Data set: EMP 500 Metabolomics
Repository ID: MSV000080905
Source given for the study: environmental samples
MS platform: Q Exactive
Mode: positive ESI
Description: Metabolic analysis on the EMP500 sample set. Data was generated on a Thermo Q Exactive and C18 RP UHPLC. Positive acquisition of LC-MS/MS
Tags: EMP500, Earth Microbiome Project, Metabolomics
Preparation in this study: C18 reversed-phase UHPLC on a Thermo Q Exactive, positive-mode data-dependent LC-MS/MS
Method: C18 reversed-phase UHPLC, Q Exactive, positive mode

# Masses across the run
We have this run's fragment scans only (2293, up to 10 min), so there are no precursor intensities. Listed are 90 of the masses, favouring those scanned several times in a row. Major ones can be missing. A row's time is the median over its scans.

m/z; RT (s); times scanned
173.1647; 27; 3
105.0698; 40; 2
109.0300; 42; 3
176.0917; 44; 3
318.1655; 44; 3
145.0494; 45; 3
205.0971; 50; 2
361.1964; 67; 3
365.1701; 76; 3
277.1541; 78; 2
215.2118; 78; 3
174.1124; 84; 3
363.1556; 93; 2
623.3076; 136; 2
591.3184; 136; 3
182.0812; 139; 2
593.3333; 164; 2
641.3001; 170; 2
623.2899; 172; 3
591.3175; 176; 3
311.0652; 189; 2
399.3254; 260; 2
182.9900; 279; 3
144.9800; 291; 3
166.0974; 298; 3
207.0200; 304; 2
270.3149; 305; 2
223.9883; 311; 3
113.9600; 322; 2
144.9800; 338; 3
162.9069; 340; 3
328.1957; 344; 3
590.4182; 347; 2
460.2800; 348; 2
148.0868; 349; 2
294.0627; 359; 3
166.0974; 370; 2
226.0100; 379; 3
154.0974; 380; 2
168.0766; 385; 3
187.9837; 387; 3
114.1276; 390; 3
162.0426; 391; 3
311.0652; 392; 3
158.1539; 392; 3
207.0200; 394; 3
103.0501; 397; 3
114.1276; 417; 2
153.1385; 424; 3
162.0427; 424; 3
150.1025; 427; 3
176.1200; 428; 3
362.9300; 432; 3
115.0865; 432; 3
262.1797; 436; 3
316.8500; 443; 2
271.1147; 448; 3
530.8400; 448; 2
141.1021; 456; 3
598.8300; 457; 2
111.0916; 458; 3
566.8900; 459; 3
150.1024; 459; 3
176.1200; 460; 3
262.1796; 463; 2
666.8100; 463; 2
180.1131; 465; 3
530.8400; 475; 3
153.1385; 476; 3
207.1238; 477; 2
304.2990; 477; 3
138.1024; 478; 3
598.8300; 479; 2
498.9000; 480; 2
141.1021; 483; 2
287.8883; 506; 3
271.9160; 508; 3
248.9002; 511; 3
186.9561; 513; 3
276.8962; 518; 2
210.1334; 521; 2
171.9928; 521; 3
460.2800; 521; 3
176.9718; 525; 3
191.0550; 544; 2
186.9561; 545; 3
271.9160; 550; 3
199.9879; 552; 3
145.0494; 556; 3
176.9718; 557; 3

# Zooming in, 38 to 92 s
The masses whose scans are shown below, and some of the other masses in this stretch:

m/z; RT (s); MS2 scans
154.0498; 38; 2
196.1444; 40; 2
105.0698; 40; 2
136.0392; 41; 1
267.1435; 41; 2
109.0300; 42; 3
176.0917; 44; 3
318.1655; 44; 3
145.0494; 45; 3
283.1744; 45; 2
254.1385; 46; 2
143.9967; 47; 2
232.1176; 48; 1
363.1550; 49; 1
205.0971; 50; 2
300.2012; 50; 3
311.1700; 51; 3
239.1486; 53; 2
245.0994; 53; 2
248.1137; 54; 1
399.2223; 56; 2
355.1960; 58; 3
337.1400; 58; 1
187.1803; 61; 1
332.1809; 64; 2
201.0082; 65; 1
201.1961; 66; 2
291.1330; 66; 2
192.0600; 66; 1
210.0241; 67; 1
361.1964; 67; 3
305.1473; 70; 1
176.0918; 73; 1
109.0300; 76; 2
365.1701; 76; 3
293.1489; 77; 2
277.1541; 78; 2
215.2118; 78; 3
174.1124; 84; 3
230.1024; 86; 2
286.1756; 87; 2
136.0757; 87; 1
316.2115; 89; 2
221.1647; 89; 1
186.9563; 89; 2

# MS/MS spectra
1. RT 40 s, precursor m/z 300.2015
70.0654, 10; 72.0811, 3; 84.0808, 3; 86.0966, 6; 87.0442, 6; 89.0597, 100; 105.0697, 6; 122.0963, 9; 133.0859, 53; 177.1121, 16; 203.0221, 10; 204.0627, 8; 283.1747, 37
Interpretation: Hexaethylene glycol, OCCOCCOCCOCCOCCOCCO; C12H26O7, [M+NH4]+. No standard was run. (p = 0.91). Class: Organooxygen compounds.
Candidates for C12H26O7 [M+NH4]+, with the chance of each: Hexaethylene glycol, OCCOCCOCCOCCOCCOCCO (0.91) | other (0.09)
Peak assignments: m/z 87.0442 C4H7O2+ | m/z 89.0597 C4H9O2+ (*CCOCCO) | m/z 105.0697 C8H9+ | m/z 133.0859 C6H13O3+ (*CCOCCOCCO) | m/z 283.1747 C12H27O7+ loss of NH3

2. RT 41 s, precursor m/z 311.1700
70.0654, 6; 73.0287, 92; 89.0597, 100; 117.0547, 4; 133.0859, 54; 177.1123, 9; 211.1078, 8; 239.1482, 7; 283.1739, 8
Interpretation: C13H27O8+; most likely C13H26O8 as [M+H]+. No structure assigned. (p = 0.98). Class: Carboxylic acids and derivatives.
Candidates for C13H26O8 [M+H]+, with the chance of each: O=COCCOCCOCCOCCOCCOCCO (0.58) | O=C(O)CCOCCOCCOCCOCCOCCO (0.03) | other (0.39)
Peak assignments: m/z 73.0287 C3H5O2+ | m/z 89.0597 C4H9O2+ | m/z 133.0859 C6H13O3+ | m/z 177.1123 C8H17O4+ | m/z 239.1482 C10H23O6+ loss of C3H4O2 | m/z 283.1739 C12H27O7+ loss of CO

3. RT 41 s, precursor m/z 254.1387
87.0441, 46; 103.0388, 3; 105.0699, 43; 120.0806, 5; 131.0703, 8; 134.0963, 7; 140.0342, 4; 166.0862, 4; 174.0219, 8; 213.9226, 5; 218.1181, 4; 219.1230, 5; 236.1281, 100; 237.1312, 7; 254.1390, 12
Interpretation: C13H20NO4+; most likely C13H19NO4 as [M+H]+. No structure assigned. (p = 0.92).
Peak assignments: m/z 87.0441 C4H7O2+ | m/z 105.0699 C8H9+ | m/z 120.0806 C8H10N+ | m/z 131.0703 C6H11O3+ | m/z 134.0963 C9H12N+ | m/z 140.0342 C6H6NO3+ | m/z 166.0862 C9H12NO2+ loss of C4H8O2 | m/z 236.1281 C13H18NO3+ loss of H2O | m/z 254.1390 precursor

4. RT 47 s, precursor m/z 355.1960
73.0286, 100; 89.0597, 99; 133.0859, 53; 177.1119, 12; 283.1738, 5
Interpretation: C15H31O9+; most likely C15H30O9 as [M+H]+. No structure assigned. (p = 0.98). Class: Carboxylic acids and derivatives.
Candidates for C15H30O9 [M+H]+, with the chance of each: O=COCCOCCOCCOCCOCCOCCOCCO (in silico) (0.22) | other (0.78)
Peak assignments: m/z 73.0286 C3H5O2+ | m/z 89.0597 C4H9O2+ | m/z 133.0859 C6H13O3+ | m/z 177.1119 C8H17O4+ | m/z 283.1738 C12H27O7+ loss of C3H4O2

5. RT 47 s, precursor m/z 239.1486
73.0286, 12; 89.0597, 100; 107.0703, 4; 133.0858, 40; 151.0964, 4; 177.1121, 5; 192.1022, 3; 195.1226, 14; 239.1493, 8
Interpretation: Ion formula C10H23O6+; adduct and structure open. (p = 1.00). Class: Organooxygen compounds. May be an in-source fragment.
Peak assignments: m/z 73.0286 C3H5O2+ | m/z 89.0597 C4H9O2+ | m/z 133.0858 C6H13O3+ | m/z 177.1121 C8H17O4+ loss of C2H6O2 | m/z 195.1226 C8H19O5+ loss of C2H4O | m/z 239.1493 precursor

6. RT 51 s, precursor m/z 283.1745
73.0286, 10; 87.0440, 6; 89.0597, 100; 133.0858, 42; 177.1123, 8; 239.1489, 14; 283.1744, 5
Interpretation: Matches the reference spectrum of Hexaethylene glycol. Formula C12H26O7, ion [M+H]+, structure OCCOCCOCCOCCOCCOCCO. Compound class: Organooxygen compounds.
Peak assignments: m/z 87.0440 C4H7O2+ | m/z 89.0597 C4H9O2+ (*CCOCCO) | m/z 133.0858 C6H13O3+ (*CCOCCOCCO) | m/z 177.1123 C8H17O4+ (*CCOCCOCCOCCO) | m/z 239.1489 C10H23O6+ loss of C2H4O | m/z 283.1744 precursor

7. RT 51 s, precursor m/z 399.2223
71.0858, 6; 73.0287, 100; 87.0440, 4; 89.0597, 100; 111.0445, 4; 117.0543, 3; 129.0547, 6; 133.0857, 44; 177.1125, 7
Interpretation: C17H35O10+; most likely C17H34O10 as [M+H]+. No structure assigned. (p = 0.93).
Candidates for C17H34O10 [M+H]+, with the chance of each: O=COCCOCCOCCOCCOCCOCCOCCOCCO (in silico) (0.17) | O=C(O)CCOCCOCCOCCOCCOCCOCCOCCO (0.15) | other (0.68)
Peak assignments: m/z 71.0858 C5H11+ | m/z 73.0287 C3H5O2+ | m/z 89.0597 C4H9O2+ | m/z 111.0445 C6H7O2+ | m/z 129.0547 C6H9O3+ | m/z 133.0857 C6H13O3+ | m/z 177.1125 C8H17O4+

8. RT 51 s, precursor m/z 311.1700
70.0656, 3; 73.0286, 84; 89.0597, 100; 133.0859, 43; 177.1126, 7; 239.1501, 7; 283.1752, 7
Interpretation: C13H27O8+; most likely C13H26O8 as [M+H]+. No structure assigned. (p = 0.98). Class: Carboxylic acids and derivatives.
Candidates for C13H26O8 [M+H]+, with the chance of each: O=COCCOCCOCCOCCOCCOCCO (0.58) | O=C(O)CCOCCOCCOCCOCCOCCO (0.03) | other (0.39)
Peak assignments: m/z 73.0286 C3H5O2+ | m/z 89.0597 C4H9O2+ | m/z 133.0859 C6H13O3+ | m/z 177.1126 C8H17O4+ | m/z 283.1752 C12H27O7+ loss of CO

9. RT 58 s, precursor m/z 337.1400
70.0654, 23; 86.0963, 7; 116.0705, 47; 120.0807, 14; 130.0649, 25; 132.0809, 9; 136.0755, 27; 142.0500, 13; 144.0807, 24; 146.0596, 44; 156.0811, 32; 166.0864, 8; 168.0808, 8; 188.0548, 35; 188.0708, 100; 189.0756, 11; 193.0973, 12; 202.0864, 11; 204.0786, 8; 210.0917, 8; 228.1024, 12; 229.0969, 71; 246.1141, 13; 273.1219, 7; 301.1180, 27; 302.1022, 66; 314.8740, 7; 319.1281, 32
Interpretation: C16H21N2O6+; most likely C16H20N2O6 as [M+H]+. No structure assigned. (p = 0.92).
Peak assignments: m/z 70.0654 C4H8N+ | m/z 86.0963 C5H12N+ | m/z 116.0705 C5H10NO2+ | m/z 120.0807 C8H10N+ | m/z 130.0649 C9H8N+ | m/z 132.0809 C9H10N+ | m/z 136.0755 C8H10NO+ | m/z 142.0500 C6H8NO3+ | m/z 144.0807 C10H10N+ | m/z 146.0596 C9H8NO+ | m/z 156.0811 C11H10N+ | m/z 166.0864 C9H12NO2+ | m/z 168.0808 C12H10N+ | m/z 188.0548 C7H10NO5+ | m/z 188.0708 C11H10NO2+ | m/z 193.0973 C10H13N2O2+ | m/z 202.0864 C12H12NO2+ | m/z 210.0917 C14H12NO+ | m/z 228.1024 C14H14NO2+ | m/z 229.0969 C13H13N2O2+ | m/z 301.1180 C16H17N2O4+ loss of 2 H2O | m/z 302.1022 C16H16NO5+ loss of H2O + NH3 | m/z 319.1281 C16H19N2O5+ loss of H2O

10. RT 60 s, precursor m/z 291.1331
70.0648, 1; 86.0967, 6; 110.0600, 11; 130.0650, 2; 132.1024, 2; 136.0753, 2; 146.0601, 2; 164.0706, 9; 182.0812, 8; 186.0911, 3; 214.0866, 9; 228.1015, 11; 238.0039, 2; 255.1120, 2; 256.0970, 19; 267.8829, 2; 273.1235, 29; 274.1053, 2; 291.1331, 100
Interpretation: C15H19N2O4+; most likely C15H18N2O4 as [M+H]+. No structure assigned. (p = 0.81).
Peak assignments: m/z 70.0648 C4H8N+ | m/z 86.0967 C5H12N+ | m/z 110.0600 C6H8NO+ | m/z 130.0650 C9H8N+ | m/z 132.1024 C6H14NO2+ | m/z 136.0753 C8H10NO+ | m/z 146.0601 C9H8NO+ | m/z 164.0706 C9H10NO2+ | m/z 182.0812 C9H12NO3+ | m/z 186.0911 C12H12NO+ | m/z 214.0866 C13H12NO2+ loss of C2H7NO2 | m/z 228.1015 C14H14NO2+ loss of CH5NO2 | m/z 255.1120 C15H15N2O2+ loss of 2 H2O | m/z 256.0970 C15H14NO3+ loss of H2O + NH3 | m/z 273.1235 C15H17N2O3+ loss of H2O | m/z 291.1331 precursor

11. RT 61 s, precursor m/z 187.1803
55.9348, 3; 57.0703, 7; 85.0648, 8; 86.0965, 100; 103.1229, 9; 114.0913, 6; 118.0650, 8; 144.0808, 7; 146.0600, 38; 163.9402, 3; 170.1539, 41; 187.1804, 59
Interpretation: C10H23N2O+; most likely C10H22N2O as [M+H]+. No structure assigned. (p = 0.99). Class: Carboximidic acids and derivatives.
Candidates for C10H22N2O [M+H]+, with the chance of each: C5:0 Cadaverine, CCCCC(=O)NCCCCCN (in silico) (0.08) | N-(5-aminopentyl)-3-methylbutanamide, CC(C)CC(=O)NCCCCCN (in silico) (0.04) | other (0.88)
Peak assignments: m/z 57.0703 C4H9+ | m/z 85.0648 C5H9O+ | m/z 86.0965 C5H12N+ | m/z 103.1229 C5H15N2+ loss of C5H8O | m/z 114.0913 C6H12NO+ loss of C4H11N | m/z 170.1539 C10H20NO+ loss of NH3 | m/z 187.1804 precursor

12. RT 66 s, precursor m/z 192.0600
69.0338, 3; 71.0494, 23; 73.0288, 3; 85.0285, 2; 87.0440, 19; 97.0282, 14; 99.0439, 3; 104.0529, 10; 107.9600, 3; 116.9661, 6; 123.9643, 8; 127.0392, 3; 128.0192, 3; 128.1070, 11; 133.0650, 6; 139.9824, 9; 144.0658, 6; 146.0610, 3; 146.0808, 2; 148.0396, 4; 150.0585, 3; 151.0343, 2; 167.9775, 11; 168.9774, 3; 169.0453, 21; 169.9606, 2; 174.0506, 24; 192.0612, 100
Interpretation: Mass differences fit H2O to 174.0506.

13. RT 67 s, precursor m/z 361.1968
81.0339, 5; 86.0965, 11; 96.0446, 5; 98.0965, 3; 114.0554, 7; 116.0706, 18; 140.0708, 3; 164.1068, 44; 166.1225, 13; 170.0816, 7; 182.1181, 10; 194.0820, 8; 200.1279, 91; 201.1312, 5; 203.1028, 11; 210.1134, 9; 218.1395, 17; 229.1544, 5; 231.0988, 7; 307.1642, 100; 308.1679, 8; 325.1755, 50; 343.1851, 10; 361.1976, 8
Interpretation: C16H29N2O7+; most likely C16H28N2O7 as [M+H]+. No structure assigned. (p = 0.78). Class: Carboxylic acids and derivatives.
Peak assignments: m/z 81.0339 C5H5O+ | m/z 86.0965 C5H12N+ | m/z 96.0446 C5H6NO+ | m/z 114.0554 C5H8NO2+ | m/z 116.0706 C5H10NO2+ | m/z 164.1068 C10H14NO+ | m/z 166.1225 C10H16NO+ | m/z 170.0816 C8H12NO3+ | m/z 182.1181 C10H16NO2+ | m/z 194.0820 C10H12NO3+ | m/z 200.1279 C10H18NO3+ | m/z 203.1028 C8H15N2O4+ | m/z 210.1134 C11H16NO3+ | m/z 218.1395 C10H20NO4+ | m/z 229.1544 C11H21N2O3+ | m/z 307.1642 C16H23N2O4+ loss of 3 H2O | m/z 325.1755 C16H25N2O5+ loss of 2 H2O | m/z 343.1851 C16H27N2O6+ loss of H2O | m/z 361.1976 precursor

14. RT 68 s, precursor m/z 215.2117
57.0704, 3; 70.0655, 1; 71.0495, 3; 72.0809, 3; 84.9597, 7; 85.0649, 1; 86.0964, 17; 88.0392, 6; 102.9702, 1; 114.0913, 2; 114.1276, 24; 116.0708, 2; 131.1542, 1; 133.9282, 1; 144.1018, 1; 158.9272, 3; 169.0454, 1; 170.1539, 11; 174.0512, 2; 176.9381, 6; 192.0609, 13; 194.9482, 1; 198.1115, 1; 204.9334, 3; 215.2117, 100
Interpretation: C12H27N2O+; most likely C12H26N2O as [M+H]+. No structure assigned. (p = 0.96).
Peak assignments: m/z 57.0704 C4H9+ | m/z 70.0655 C4H8N+ | m/z 71.0495 C4H7O+ | m/z 72.0809 C4H10N+ | m/z 85.0649 C5H9O+ | m/z 86.0964 C5H12N+ | m/z 114.0913 C6H12NO+ | m/z 114.1276 C7H16N+ | m/z 131.1542 C7H19N2+ loss of C5H8O | m/z 170.1539 C10H20NO+ loss of C2H7N | m/z 215.2117 precursor

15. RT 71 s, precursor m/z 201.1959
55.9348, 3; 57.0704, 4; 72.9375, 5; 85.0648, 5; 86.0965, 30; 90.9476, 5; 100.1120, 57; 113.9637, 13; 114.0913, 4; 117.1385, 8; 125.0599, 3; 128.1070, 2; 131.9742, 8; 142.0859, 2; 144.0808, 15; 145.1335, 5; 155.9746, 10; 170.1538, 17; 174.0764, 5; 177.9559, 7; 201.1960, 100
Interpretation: C11H25N2O+; most likely C11H24N2O as [M+H]+. No structure assigned. (p = 0.76).
Candidates for C11H24N2O [M+H]+, with the chance of each: CCCCC(=O)NCCCCCNC (in silico) (0.07) | 3-methyl-N-[5-(methylamino)pentyl]butanamide, CNCCCCCNC(=O)CC(C)C (0.04) | other (0.89)
Peak assignments: m/z 57.0704 C4H9+ | m/z 85.0648 C5H9O+ | m/z 86.0965 C5H12N+ | m/z 100.1120 C6H14N+ | m/z 114.0913 C6H12NO+ loss of C5H13N | m/z 117.1385 C6H17N2+ loss of C5H8O | m/z 145.1335 C7H17N2O+ loss of C4H8 | m/z 170.1538 C10H20NO+ loss of CH5N | m/z 201.1960 precursor

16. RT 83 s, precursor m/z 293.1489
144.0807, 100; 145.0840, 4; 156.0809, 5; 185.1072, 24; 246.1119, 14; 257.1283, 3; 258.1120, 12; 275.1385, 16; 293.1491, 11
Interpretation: C15H21N2O4+; most likely C15H20N2O4 as [M+H]+. No structure assigned. (p = 0.80).
Candidates for C15H20N2O4 [M+H]+, with the chance of each: 2-[2-(1H-indol-3-yl)ethylamino]oxane-3,4,5-triol, OC1COC(NCCc2c[nH]c3ccccc23)C(O)C1O (0.08) | OCC(O)C(O)C(O)C1NCCc2c1[nH]c1ccccc21 (in silico) (0.08) | other (0.84)
Peak assignments: m/z 144.0807 C10H10N+ | m/z 156.0809 C11H10N+ | m/z 185.1072 C12H13N2+ | m/z 246.1119 C14H16NO3+ loss of CH5NO | m/z 258.1120 C15H16NO3+ loss of H2O + NH3 | m/z 275.1385 C15H19N2O3+ loss of H2O | m/z 293.1491 precursor

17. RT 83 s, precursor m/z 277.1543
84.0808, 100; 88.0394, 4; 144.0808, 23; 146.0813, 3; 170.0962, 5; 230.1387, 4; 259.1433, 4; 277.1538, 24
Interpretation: Tentative composition C15H21N2O3+. Another ion of the same compound would help confirm this. (p = 0.85).
Peak assignments: m/z 84.0808 C5H10N+ | m/z 88.0394 C3H6NO2+ | m/z 144.0808 C10H10N+ | m/z 170.0962 C12H12N+ | m/z 277.1538 precursor

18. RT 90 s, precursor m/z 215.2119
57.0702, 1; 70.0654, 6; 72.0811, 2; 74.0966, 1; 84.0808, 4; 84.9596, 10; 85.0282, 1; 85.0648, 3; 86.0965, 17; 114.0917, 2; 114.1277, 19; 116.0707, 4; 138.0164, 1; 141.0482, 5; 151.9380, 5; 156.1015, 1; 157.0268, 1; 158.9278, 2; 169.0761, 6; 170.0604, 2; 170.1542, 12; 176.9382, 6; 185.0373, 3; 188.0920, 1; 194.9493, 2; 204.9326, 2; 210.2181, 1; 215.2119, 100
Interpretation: C12H27N2O+; most likely C12H26N2O as [M+H]+. No structure assigned. (p = 0.95).
Peak assignments: m/z 57.0702 C4H9+ | m/z 70.0654 C4H8N+ | m/z 72.0811 C4H10N+ | m/z 74.0966 C4H12N+ | m/z 84.0808 C5H10N+ | m/z 85.0648 C5H9O+ | m/z 86.0965 C5H12N+ | m/z 114.0917 C6H12NO+ | m/z 114.1277 C7H16N+ | m/z 170.1542 C10H20NO+ loss of C2H7N | m/z 215.2119 precursor

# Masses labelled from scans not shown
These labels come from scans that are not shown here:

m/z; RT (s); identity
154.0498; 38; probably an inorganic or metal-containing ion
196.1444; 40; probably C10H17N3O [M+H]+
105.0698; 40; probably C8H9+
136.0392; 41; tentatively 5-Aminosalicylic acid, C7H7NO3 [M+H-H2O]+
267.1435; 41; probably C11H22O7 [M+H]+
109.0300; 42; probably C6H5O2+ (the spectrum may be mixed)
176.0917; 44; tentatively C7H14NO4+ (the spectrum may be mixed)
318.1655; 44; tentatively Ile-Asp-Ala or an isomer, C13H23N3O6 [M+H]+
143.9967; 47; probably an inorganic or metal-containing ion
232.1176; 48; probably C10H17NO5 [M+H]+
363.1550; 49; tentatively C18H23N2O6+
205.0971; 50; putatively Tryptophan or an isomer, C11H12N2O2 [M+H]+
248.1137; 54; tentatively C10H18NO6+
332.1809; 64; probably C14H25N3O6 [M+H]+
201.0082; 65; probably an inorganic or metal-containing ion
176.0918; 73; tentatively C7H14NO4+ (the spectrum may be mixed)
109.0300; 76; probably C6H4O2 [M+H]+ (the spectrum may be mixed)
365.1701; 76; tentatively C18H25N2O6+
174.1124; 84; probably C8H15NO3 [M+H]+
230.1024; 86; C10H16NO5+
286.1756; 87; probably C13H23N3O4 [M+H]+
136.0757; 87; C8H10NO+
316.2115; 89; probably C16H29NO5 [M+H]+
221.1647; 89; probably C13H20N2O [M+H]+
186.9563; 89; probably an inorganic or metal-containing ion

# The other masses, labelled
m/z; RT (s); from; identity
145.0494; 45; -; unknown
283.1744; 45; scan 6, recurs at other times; putatively Hexaethylene glycol, C12H26O7 [M+H]+, usually a lab contaminant (perhaps background, or a peak's tail)
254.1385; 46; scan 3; probably C13H19NO4 [M+H]+
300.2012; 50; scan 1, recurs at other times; Hexaethylene glycol, C12H26O7 [M+NH4]+, usually a lab contaminant (perhaps background, or a peak's tail)
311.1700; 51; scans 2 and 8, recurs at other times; probably C13H26O8 [M+H]+ (perhaps background, or a peak's tail)
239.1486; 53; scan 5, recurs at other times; C10H23O6+ (perhaps background, or a peak's tail)
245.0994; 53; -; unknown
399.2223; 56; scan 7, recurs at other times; probably C17H34O10 [M+H]+ (perhaps background, or a peak's tail)
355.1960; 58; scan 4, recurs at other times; probably C15H30O9 [M+H]+ (perhaps background, or a peak's tail)
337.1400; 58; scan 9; probably C16H20N2O6 [M+H]+
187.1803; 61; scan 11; probably C10H22N2O [M+H]+
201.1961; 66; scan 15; probably C11H24N2O [M+H]+
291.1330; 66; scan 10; probably C15H18N2O4 [M+H]+
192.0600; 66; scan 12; unknown
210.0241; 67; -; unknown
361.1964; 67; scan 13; probably C16H28N2O7 [M+H]+
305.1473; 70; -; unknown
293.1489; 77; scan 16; probably C15H20N2O4 [M+H]+
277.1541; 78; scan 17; tentatively C15H21N2O3+
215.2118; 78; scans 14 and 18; probably C12H26N2O [M+H]+